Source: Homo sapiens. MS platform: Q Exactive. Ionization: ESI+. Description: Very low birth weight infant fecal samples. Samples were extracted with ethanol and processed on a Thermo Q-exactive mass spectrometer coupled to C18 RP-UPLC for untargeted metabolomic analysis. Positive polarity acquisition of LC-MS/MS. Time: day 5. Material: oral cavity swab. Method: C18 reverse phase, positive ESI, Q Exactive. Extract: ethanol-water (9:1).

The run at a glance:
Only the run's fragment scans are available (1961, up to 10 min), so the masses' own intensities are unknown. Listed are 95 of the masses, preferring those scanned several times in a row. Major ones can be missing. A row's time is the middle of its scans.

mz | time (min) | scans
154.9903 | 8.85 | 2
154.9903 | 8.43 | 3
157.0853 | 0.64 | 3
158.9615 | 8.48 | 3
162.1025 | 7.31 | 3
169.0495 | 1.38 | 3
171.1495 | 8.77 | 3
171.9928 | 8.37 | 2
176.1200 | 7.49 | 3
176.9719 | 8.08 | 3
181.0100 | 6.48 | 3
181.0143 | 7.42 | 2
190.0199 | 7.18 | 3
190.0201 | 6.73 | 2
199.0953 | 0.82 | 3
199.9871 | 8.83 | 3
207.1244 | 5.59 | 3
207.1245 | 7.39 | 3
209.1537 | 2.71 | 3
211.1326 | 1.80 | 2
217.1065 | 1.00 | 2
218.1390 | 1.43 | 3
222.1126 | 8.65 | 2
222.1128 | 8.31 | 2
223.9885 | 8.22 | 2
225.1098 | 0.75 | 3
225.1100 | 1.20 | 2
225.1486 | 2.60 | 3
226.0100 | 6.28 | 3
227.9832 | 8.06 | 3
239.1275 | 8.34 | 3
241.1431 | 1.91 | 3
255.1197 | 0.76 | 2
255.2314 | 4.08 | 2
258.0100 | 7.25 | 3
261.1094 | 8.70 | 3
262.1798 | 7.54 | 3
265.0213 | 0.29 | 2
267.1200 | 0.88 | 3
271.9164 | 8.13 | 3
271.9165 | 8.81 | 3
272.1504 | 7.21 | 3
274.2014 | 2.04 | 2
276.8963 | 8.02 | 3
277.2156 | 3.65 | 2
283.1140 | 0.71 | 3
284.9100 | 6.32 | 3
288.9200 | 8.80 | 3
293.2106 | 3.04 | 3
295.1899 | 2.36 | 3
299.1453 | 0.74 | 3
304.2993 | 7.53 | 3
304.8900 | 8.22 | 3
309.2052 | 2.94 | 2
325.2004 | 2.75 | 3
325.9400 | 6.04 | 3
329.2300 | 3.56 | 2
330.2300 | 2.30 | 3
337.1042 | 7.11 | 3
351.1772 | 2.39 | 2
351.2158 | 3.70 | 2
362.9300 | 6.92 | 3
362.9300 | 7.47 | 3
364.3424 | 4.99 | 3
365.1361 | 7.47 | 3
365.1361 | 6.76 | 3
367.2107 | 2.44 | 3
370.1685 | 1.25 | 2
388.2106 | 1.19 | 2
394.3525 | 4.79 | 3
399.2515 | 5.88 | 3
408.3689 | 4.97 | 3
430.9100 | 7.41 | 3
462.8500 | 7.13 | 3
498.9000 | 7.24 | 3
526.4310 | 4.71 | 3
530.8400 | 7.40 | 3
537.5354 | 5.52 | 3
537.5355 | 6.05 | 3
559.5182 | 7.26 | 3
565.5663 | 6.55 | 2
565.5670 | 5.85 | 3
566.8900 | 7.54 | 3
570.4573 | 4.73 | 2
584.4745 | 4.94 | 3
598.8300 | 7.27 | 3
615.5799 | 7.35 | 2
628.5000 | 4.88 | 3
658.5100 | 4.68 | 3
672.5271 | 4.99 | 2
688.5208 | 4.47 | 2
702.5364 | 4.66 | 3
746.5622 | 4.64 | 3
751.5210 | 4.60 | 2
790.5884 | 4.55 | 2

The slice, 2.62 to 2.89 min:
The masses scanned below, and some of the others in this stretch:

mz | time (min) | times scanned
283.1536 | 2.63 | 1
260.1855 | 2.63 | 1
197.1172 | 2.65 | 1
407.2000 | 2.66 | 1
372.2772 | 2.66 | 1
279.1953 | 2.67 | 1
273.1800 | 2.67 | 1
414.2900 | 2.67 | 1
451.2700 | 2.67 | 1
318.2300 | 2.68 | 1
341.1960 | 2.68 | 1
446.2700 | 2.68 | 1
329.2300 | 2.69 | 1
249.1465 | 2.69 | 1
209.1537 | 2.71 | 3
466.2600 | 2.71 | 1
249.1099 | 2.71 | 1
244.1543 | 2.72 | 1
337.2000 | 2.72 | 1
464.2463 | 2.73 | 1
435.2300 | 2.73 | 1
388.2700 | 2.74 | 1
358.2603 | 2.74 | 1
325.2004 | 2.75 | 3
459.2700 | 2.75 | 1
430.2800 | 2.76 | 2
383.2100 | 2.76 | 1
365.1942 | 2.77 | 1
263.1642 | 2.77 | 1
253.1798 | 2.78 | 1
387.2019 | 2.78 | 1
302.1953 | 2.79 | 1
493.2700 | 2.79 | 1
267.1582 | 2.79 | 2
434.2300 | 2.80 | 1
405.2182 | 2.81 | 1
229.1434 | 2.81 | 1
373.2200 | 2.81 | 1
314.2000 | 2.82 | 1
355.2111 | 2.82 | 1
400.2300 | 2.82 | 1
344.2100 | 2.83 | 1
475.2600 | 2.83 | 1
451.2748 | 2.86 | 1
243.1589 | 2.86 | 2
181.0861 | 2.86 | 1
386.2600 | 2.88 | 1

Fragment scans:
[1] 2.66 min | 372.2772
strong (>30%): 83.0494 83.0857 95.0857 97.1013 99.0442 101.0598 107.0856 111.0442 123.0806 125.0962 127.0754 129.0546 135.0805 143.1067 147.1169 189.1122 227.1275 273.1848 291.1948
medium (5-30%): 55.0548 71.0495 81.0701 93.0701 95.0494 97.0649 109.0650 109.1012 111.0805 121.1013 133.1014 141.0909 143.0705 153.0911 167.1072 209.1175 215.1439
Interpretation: Ion C20H38NO5+, likely [M+NH4]+ of C20H34O5; structure open. This scan alone may not settle the call.
Assigned peaks:
  291.1948: C18H27O3+
  273.1848: C18H25O2+
  227.1275: C12H19O4+
  189.1122: C9H17O4+
  167.1072: C10H15O2+
  153.0911: C9H13O2+
  147.1169: C11H15+
  143.1067: C8H15O2+
  143.0705: C7H11O3+
  141.0909: C8H13O2+
  135.0805: C9H11O+
  133.1014: C10H13+
  129.0546: C6H9O3+
  127.0754: C7H11O2+
  125.0962: C8H13O+
  123.0806: C8H11O+
  121.1013: C9H13+
  111.0805: C7H11O+
  111.0442: C6H7O2+
  109.1012: C8H13+
  109.0650: C7H9O+
  107.0856: C8H11+
  101.0598: C5H9O2+
  99.0442: C5H7O2+
  97.1013: C7H13+
  97.0649: C6H9O+
  95.0857: C7H11+
  95.0494: C6H7O+
  93.0701: C7H9+
  83.0857: C6H11+
  83.0494: C5H7O+
  81.0701: C6H9+
  71.0495: C4H7O+
  55.0548: C4H7+

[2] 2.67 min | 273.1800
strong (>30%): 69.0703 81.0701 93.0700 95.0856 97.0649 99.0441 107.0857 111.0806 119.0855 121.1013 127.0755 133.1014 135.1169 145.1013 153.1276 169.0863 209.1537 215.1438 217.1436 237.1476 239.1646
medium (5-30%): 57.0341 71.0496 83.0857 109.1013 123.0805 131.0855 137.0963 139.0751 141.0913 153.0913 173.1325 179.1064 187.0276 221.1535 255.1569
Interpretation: By mass alone: 135.1169 C10H15+, 121.1013 C9H13+, 109.1013 C8H13+, 107.0857 C8H11+, 95.0856 C7H11+, 93.0700 C7H9+, 83.0857 C6H11+, 81.0701 C6H9+, 71.0496 C4H7O+, 69.0703 C5H9+, 57.0341 C3H5O+. Candidate ion formulas, none certain: C13H25N2O4+ 0.20.

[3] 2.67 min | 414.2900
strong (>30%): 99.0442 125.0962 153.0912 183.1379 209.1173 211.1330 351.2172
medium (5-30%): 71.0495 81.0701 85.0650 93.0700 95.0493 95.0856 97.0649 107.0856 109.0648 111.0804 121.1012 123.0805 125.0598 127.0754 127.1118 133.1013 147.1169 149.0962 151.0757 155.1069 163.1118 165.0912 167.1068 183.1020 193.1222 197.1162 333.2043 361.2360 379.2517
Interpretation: Neutral losses: H2O + NH3 to 379.2517. By mass alone: 147.1169 C11H15+, 133.1013 C10H13+, 121.1012 C9H13+, 107.0856 C8H11+, 95.0856 C7H11+, 93.0700 C7H9+, 81.0701 C6H9+.

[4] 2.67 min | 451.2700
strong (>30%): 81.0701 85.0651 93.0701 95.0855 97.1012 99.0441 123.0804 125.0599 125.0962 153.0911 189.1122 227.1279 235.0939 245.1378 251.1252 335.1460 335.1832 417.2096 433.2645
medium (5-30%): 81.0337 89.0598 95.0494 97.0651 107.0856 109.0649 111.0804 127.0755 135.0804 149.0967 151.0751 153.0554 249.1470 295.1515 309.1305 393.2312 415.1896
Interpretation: By mass alone: 153.0554 C8H9O3+, 149.0967 C10H13O+, 107.0856 C8H11+, 97.1012 C7H13+, 95.0855 C7H11+, 93.0701 C7H9+, 89.0598 C4H9O2+, 81.0701 C6H9+. Commonly read as 89.0598 (polyethylene glycol unit), though other structures fit. Candidate ion formulas, none certain: C25H39O7+ 0.28.

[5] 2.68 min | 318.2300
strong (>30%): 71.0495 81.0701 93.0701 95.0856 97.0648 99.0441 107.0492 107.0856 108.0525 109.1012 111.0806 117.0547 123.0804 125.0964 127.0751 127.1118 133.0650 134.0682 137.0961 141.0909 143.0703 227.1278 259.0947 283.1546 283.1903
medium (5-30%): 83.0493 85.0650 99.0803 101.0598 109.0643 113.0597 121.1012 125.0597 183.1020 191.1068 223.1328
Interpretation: By mass alone: 117.0547 C5H9O3+, 109.1012 C8H13+, 107.0856 C8H11+, 95.0856 C7H11+, 93.0701 C7H9+, 81.0701 C6H9+, 71.0495 C4H7O+.

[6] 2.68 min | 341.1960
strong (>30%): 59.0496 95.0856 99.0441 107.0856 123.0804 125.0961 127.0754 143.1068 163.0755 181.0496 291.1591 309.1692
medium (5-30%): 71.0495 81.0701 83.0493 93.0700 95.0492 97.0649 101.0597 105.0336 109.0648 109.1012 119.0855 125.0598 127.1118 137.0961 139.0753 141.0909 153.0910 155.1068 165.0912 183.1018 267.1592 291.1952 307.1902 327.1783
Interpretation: Ion C18H29O6+, likely [M+H]+ of C18H28O6; structure open.
Assigned peaks:
  327.1783: C17H27O6+ (CH2 lost)
  309.1692: C17H25O5+ (CH4O lost)
  291.1591: C17H23O4+
  267.1592: C15H23O4+ (C3H6O2 lost)
  183.1018: C10H15O3+
  181.0496: C9H9O4+
  165.0912: C10H13O2+
  163.0755: C10H11O2+
  155.1068: C9H15O2+
  153.0910: C9H13O2+
  143.1068: C8H15O2+
  141.0909: C8H13O2+
  139.0753: C8H11O2+
  137.0961: C9H13O+
  127.1118: C8H15O+
  127.0754: C7H11O2+
  125.0961: C8H13O+
  125.0598: C7H9O2+
  123.0804: C8H11O+
  119.0855: C9H11+
  109.1012: C8H13+
  109.0648: C7H9O+
  107.0856: C8H11+
  105.0336: C7H5O+
  101.0597: C5H9O2+
  99.0441: C5H7O2+
  97.0649: C6H9O+
  95.0856: C7H11+
  95.0492: C6H7O+
  93.0700: C7H9+
  83.0493: C5H7O+
  81.0701: C6H9+
  71.0495: C4H7O+
  59.0496: C3H7O+

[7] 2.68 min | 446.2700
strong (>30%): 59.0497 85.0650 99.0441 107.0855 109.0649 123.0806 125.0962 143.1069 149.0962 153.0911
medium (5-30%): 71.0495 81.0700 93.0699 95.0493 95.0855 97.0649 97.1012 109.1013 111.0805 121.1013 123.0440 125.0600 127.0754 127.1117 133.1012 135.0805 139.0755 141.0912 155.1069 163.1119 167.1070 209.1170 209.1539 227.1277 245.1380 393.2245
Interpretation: By mass alone: 133.1012 C10H13+, 121.1013 C9H13+, 109.1013 C8H13+, 107.0855 C8H11+, 97.1012 C7H13+, 95.0855 C7H11+, 93.0699 C7H9+, 81.0700 C6H9+, 71.0495 C4H7O+, 59.0497 C3H7O+. Candidate ion formulas, none certain: C29H36NO3+ 0.31.

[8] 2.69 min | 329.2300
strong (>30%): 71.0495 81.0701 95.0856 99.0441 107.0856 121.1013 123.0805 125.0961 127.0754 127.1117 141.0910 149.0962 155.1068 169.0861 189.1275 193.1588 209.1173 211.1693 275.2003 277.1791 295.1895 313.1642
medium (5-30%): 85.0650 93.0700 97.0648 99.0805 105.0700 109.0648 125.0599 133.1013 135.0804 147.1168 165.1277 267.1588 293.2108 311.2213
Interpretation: Ion C18H33O5+, likely [M+H]+ of C18H32O5; structure open.
Assigned peaks:
  311.2213: C18H31O4+ (H2O lost)
  295.1895: C17H27O4+
  293.2108: C18H29O3+ (2 H2O lost)
  277.1791: C17H25O3+
  275.2003: C18H27O2+ (3 H2O lost)
  267.1588: C15H23O4+
  211.1693: C13H23O2+
  193.1588: C13H21O+
  169.0861: C9H13O3+
  165.1277: C11H17O+
  155.1068: C9H15O2+
  149.0962: C10H13O+
  147.1168: C11H15+
  141.0910: C8H13O2+
  135.0804: C9H11O+
  133.1013: C10H13+
  127.1117: C8H15O+
  127.0754: C7H11O2+
  125.0961: C8H13O+
  125.0599: C7H9O2+
  123.0805: C8H11O+
  121.1013: C9H13+
  109.0648: C7H9O+
  107.0856: C8H11+
  105.0700: C8H9+
  99.0805: C6H11O+
  99.0441: C5H7O2+
  97.0648: C6H9O+
  95.0856: C7H11+
  93.0700: C7H9+
  85.0650: C5H9O+
  81.0701: C6H9+
  71.0495: C4H7O+

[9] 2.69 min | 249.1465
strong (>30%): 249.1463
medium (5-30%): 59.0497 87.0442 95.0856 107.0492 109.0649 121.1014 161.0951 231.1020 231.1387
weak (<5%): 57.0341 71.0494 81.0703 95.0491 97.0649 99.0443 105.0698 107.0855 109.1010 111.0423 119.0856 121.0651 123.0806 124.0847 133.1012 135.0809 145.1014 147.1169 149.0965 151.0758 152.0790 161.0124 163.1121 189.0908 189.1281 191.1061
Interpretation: Ion C13H22NaO3+, likely [M+Na]+ of C13H22O3; structure open. This scan alone may not settle the call.
Assigned peaks:
  249.1463: precursor
  189.1281: C13H17O+
  163.1121: C11H15O+
  161.0951: C11H13O+
  151.0758: C9H11O2+
  149.0965: C10H13O+
  147.1169: C11H15+
  145.1014: C11H13+
  135.0809: C9H11O+
  133.1012: C10H13+
  123.0806: C8H11O+
  121.1014: C9H13+
  121.0651: C8H9O+
  119.0856: C9H11+
  111.0423: C4H8NaO2+
  109.1010: C8H13+
  109.0649: C7H9O+
  107.0855: C8H11+
  107.0492: C7H7O+
  105.0698: C8H9+
  99.0443: C5H7O2+
  97.0649: C6H9O+
  95.0856: C7H11+
  95.0491: C6H7O+
  87.0442: C4H7O2+
  81.0703: C6H9+
  71.0494: C4H7O+
  59.0497: C3H7O+
  57.0341: C3H5O+

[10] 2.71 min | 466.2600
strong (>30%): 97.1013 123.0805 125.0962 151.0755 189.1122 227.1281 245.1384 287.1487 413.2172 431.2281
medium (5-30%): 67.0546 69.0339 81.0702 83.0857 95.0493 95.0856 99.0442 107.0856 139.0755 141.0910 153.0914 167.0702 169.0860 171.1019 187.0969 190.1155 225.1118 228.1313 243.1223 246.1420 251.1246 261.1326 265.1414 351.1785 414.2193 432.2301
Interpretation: By mass alone: 107.0856 C8H11+, 97.1013 C7H13+, 95.0856 C7H11+, 83.0857 C6H11+, 81.0702 C6H9+, 69.0339 C4H5O+, 67.0546 C5H7+.

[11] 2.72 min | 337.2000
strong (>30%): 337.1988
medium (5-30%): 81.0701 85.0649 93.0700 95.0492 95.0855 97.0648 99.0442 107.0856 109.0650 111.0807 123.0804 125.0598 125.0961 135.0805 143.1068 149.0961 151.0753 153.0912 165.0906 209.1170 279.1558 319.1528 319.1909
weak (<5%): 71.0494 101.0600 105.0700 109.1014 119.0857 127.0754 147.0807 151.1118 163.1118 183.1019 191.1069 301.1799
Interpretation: Tentative composition C19H29O5+. This ion alone may not settle the call.
Assigned peaks:
  337.1988: precursor
  319.1909: C19H27O4+ (H2O lost)
  301.1799: C19H25O3+ (2 H2O lost)
  209.1170: C12H17O3+
  191.1069: C12H15O2+
  183.1019: C10H15O3+
  165.0906: C10H13O2+
  163.1118: C11H15O+
  153.0912: C9H13O2+
  151.1118: C10H15O+
  151.0753: C9H11O2+
  149.0961: C10H13O+
  147.0807: C10H11O+
  143.1068: C8H15O2+
  135.0805: C9H11O+
  127.0754: C7H11O2+
  125.0961: C8H13O+
  125.0598: C7H9O2+
  123.0804: C8H11O+
  119.0857: C9H11+
  111.0807: C7H11O+
  109.1014: C8H13+
  109.0650: C7H9O+
  107.0856: C8H11+
  105.0700: C8H9+
  101.0600: C5H9O2+
  99.0442: C5H7O2+
  97.0648: C6H9O+
  95.0855: C7H11+
  95.0492: C6H7O+
  93.0700: C7H9+
  85.0649: C5H9O+
  81.0701: C6H9+
  71.0494: C4H7O+

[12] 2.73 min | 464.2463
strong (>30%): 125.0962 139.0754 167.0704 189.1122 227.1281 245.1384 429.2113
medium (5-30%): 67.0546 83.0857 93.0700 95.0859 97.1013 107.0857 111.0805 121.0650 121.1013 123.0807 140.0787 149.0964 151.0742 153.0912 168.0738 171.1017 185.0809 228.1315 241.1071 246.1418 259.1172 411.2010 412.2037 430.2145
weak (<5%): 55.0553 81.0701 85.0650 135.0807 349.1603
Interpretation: Tentative composition C21H38NO10+.
Assigned peaks:
  429.2113: C21H33O9+ (H2O + NH3 lost)
  411.2010: C21H31O8+ (2 H2O + NH3 lost)
  259.1172: C12H19O6+
  245.1384: C12H21O5+
  241.1071: C12H17O5+
  227.1281: C12H19O4+
  189.1122: C9H17O4+
  185.0809: C9H13O4+
  171.1017: C9H15O3+
  167.0704: C9H11O3+
  153.0912: C9H13O2+
  149.0964: C10H13O+
  139.0754: C8H11O2+
  135.0807: C9H11O+
  125.0962: C8H13O+
  123.0807: C8H11O+
  121.1013: C9H13+
  121.0650: C8H9O+
  111.0805: C7H11O+
  107.0857: C8H11+
  97.1013: C7H13+
  95.0859: C7H11+
  93.0700: C7H9+
  85.0650: C5H9O+
  83.0857: C6H11+
  81.0701: C6H9+
  67.0546: C5H7+
  55.0553: C4H7+

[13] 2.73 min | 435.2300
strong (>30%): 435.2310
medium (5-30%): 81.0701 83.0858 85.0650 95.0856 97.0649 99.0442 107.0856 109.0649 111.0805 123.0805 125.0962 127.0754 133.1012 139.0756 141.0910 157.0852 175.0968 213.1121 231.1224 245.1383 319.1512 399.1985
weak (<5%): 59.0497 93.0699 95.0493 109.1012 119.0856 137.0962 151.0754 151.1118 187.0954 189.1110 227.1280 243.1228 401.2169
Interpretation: Tentative composition C26H36KO3+. This ion alone may not settle the call.
Assigned peaks:
  435.2310: precursor
  157.0852: C8H13O3+
  151.1118: C10H15O+
  151.0754: C9H11O2+
  141.0910: C8H13O2+
  139.0756: C8H11O2+
  137.0962: C9H13O+
  133.1012: C10H13+
  127.0754: C7H11O2+
  125.0962: C8H13O+
  123.0805: C8H11O+
  119.0856: C9H11+
  111.0805: C7H11O+
  109.1012: C8H13+
  109.0649: C7H9O+
  107.0856: C8H11+
  99.0442: C5H7O2+
  97.0649: C6H9O+
  95.0856: C7H11+
  95.0493: C6H7O+
  93.0699: C7H9+
  85.0650: C5H9O+
  83.0858: C6H11+
  81.0701: C6H9+
  59.0497: C3H7O+

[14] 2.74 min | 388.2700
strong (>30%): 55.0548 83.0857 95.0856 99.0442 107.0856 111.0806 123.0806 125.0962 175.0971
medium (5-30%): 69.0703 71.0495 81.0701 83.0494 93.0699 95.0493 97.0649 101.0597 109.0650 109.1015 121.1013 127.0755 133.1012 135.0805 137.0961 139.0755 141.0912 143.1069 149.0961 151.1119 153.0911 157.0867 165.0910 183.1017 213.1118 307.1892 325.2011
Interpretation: Tentative composition C20H38NO6+. This ion alone may not settle the call.
Assigned peaks:
  325.2011: C18H29O5+
  307.1892: C18H27O4+
  213.1118: C11H17O4+
  183.1017: C10H15O3+
  175.0971: C8H15O4+
  165.0910: C10H13O2+
  157.0867: C8H13O3+
  153.0911: C9H13O2+
  151.1119: C10H15O+
  149.0961: C10H13O+
  143.1069: C8H15O2+
  141.0912: C8H13O2+
  139.0755: C8H11O2+
  137.0961: C9H13O+
  135.0805: C9H11O+
  133.1012: C10H13+
  127.0755: C7H11O2+
  125.0962: C8H13O+
  123.0806: C8H11O+
  121.1013: C9H13+
  111.0806: C7H11O+
  109.1015: C8H13+
  109.0650: C7H9O+
  107.0856: C8H11+
  101.0597: C5H9O2+
  99.0442: C5H7O2+
  97.0649: C6H9O+
  95.0856: C7H11+
  95.0493: C6H7O+
  93.0699: C7H9+
  83.0857: C6H11+
  83.0494: C5H7O+
  81.0701: C6H9+
  71.0495: C4H7O+
  69.0703: C5H9+
  55.0548: C4H7+

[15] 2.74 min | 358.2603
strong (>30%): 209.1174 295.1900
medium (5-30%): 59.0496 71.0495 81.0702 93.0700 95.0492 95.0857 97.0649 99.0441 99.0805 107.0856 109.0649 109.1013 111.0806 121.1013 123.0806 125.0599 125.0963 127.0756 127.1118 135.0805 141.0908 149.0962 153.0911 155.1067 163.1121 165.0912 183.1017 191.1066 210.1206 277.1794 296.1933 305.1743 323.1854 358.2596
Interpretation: Ion C19H36NO5+, likely [M+NH4]+ of C19H32O5; structure open. This scan alone may not settle the call.
Assigned peaks:
  358.2596: precursor
  295.1900: C17H27O4+
  277.1794: C17H25O3+
  191.1066: C12H15O2+
  183.1017: C10H15O3+
  165.0912: C10H13O2+
  163.1121: C11H15O+
  155.1067: C9H15O2+
  153.0911: C9H13O2+
  149.0962: C10H13O+
  141.0908: C8H13O2+
  135.0805: C9H11O+
  127.1118: C8H15O+
  127.0756: C7H11O2+
  125.0963: C8H13O+
  125.0599: C7H9O2+
  123.0806: C8H11O+
  121.1013: C9H13+
  111.0806: C7H11O+
  109.1013: C8H13+
  109.0649: C7H9O+
  107.0856: C8H11+
  99.0805: C6H11O+
  99.0441: C5H7O2+
  97.0649: C6H9O+
  95.0857: C7H11+
  95.0492: C6H7O+
  93.0700: C7H9+
  81.0702: C6H9+
  71.0495: C4H7O+
  59.0496: C3H7O+

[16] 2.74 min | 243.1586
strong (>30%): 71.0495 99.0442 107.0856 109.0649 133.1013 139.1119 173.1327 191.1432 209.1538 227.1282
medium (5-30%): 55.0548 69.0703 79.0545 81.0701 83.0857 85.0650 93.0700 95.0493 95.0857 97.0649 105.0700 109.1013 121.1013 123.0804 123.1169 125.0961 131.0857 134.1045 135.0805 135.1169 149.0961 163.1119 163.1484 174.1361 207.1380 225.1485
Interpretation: Ion C13H23O4+, likely [M+H]+ of C13H22O4; structure open.
Assigned peaks:
  227.1282: C12H19O4+ (CH4 lost)
  225.1485: C13H21O3+ (H2O lost)
  207.1380: C13H19O2+ (2 H2O lost)
  163.1484: C12H19+ (CH4O4 lost)
  163.1119: C11H15O+
  149.0961: C10H13O+
  139.1119: C9H15O+
  135.1169: C10H15+
  133.1013: C10H13+
  131.0857: C10H11+
  125.0961: C8H13O+
  123.1169: C9H15+
  123.0804: C8H11O+
  121.1013: C9H13+
  109.1013: C8H13+
  109.0649: C7H9O+
  107.0856: C8H11+
  105.0700: C8H9+
  99.0442: C5H7O2+
  97.0649: C6H9O+
  95.0857: C7H11+
  95.0493: C6H7O+
  93.0700: C7H9+
  85.0650: C5H9O+
  83.0857: C6H11+
  81.0701: C6H9+
  79.0545: C6H7+
  71.0495: C4H7O+
  69.0703: C5H9+
  55.0548: C4H7+

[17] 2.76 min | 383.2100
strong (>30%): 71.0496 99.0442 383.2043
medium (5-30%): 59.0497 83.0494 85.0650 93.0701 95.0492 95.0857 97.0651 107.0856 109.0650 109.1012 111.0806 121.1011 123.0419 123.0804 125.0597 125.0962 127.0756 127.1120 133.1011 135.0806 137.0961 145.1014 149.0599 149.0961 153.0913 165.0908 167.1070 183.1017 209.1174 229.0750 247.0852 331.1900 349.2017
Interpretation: By mass alone: 145.1014 C11H13+, 133.1011 C10H13+, 121.1011 C9H13+, 109.1012 C8H13+, 107.0856 C8H11+, 95.0857 C7H11+, 93.0701 C7H9+, 71.0496 C4H7O+, 59.0497 C3H7O+.

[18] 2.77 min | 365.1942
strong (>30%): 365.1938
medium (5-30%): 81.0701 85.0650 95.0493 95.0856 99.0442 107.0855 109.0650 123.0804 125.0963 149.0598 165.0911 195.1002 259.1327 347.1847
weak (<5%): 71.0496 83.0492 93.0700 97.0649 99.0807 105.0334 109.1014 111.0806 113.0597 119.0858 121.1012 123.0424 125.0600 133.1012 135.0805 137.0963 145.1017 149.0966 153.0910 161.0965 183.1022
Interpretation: Tentative composition C20H29O6+. This scan alone may not settle the call.
Assigned peaks:
  365.1938: precursor
  347.1847: C20H27O5+ (H2O lost)
  259.1327: C16H19O3+
  183.1022: C10H15O3+
  165.0911: C10H13O2+
  161.0965: C11H13O+
  153.0910: C9H13O2+
  149.0966: C10H13O+
  149.0598: C9H9O2+
  145.1017: C11H13+
  137.0963: C9H13O+
  135.0805: C9H11O+
  133.1012: C10H13+
  125.0963: C8H13O+
  125.0600: C7H9O2+
  123.0804: C8H11O+
  121.1012: C9H13+
  119.0858: C9H11+
  113.0597: C6H9O2+
  111.0806: C7H11O+
  109.1014: C8H13+
  109.0650: C7H9O+
  107.0855: C8H11+
  105.0334: C7H5O+
  99.0807: C6H11O+
  99.0442: C5H7O2+
  97.0649: C6H9O+
  95.0856: C7H11+
  95.0493: C6H7O+
  93.0700: C7H9+
  85.0650: C5H9O+
  83.0492: C5H7O+
  81.0701: C6H9+
  71.0496: C4H7O+

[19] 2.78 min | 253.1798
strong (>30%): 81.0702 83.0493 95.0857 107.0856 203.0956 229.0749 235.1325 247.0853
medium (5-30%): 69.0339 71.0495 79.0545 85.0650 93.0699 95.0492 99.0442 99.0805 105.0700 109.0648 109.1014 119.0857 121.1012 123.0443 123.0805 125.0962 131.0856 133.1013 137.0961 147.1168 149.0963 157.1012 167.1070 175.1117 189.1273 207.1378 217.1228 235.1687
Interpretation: Ion C15H25O3+, likely [M+H]+ of C15H24O3; structure open.
Assigned peaks:
  235.1687: C15H23O2+ (H2O lost)
  207.1378: C13H19O2+ (C2H6O lost)
  189.1273: C13H17O+
  175.1117: C12H15O+
  167.1070: C10H15O2+ (C5H10O lost)
  157.1012: C12H13+
  149.0963: C10H13O+
  147.1168: C11H15+
  137.0961: C9H13O+
  133.1013: C10H13+
  131.0856: C10H11+
  125.0962: C8H13O+
  123.0805: C8H11O+
  123.0443: C7H7O2+
  121.1012: C9H13+
  119.0857: C9H11+
  109.1014: C8H13+
  109.0648: C7H9O+
  107.0856: C8H11+
  105.0700: C8H9+
  99.0805: C6H11O+
  99.0442: C5H7O2+
  95.0857: C7H11+
  95.0492: C6H7O+
  93.0699: C7H9+
  85.0650: C5H9O+
  83.0493: C5H7O+
  81.0702: C6H9+
  79.0545: C6H7+
  71.0495: C4H7O+
  69.0339: C4H5O+

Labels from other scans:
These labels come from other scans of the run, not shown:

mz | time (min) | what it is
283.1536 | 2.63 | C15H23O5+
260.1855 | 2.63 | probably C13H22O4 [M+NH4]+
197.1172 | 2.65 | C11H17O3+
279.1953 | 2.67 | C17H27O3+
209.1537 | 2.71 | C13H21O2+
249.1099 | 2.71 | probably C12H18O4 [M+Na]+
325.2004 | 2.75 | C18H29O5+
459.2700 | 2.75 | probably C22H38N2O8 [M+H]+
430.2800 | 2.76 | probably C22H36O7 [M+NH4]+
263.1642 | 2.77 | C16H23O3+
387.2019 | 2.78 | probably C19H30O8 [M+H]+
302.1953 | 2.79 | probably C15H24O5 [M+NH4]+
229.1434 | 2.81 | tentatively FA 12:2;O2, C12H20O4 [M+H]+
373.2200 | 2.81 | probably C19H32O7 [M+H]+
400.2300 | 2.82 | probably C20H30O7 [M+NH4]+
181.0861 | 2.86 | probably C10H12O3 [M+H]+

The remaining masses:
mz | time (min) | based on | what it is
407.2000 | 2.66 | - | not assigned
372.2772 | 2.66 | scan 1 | probably C20H34O5 [M+NH4]+
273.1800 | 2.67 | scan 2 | not assigned
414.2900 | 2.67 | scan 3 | not assigned
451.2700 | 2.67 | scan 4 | not assigned
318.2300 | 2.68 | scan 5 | not assigned
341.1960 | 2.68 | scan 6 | probably C18H28O6 [M+H]+
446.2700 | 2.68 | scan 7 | not assigned
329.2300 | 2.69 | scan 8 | probably C18H32O5 [M+H]+
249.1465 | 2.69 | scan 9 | probably C13H22O3 [M+Na]+
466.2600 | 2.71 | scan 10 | not assigned
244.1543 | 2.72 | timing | probably [M+NH4]+ of the molecule that gives 249.1099 (C12H18O4)
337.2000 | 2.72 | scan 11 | tentatively C19H29O5+
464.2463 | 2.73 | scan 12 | tentatively C21H38NO10+
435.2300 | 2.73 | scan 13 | tentatively C26H36KO3+
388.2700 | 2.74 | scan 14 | tentatively C20H38NO6+
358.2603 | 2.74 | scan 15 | probably C19H32O5 [M+NH4]+
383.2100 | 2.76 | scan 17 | not assigned
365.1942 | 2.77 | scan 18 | tentatively C20H29O6+
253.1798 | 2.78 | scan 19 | probably C15H24O3 [M+H]+
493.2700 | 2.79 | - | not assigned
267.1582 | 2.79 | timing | probably [M+H-H2O]+ of the molecule that gives 302.1953 (C15H24O5)
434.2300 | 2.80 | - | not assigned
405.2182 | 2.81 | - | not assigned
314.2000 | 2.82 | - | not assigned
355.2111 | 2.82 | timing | probably [M+H-H2O]+ of the molecule that gives 373.2200 (C19H32O7)
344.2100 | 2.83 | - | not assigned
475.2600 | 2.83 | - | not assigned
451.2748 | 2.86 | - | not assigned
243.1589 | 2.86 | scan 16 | probably C13H22O4 [M+H]+
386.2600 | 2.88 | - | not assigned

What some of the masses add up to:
- At 2.71 min, 2 masses probably come from one molecule, C12H18O4: 249.1099 [M+Na]+ and 244.1543 [M+NH4]+.
- At 2.79 min, 2 masses probably come from one molecule, C15H24O5: 302.1953 [M+NH4]+ and 267.1582 [M+H-H2O]+.
- At 2.81 min, 2 masses probably come from one molecule, C19H32O7: 373.2200 [M+H]+ and 355.2111 [M+H-H2O]+.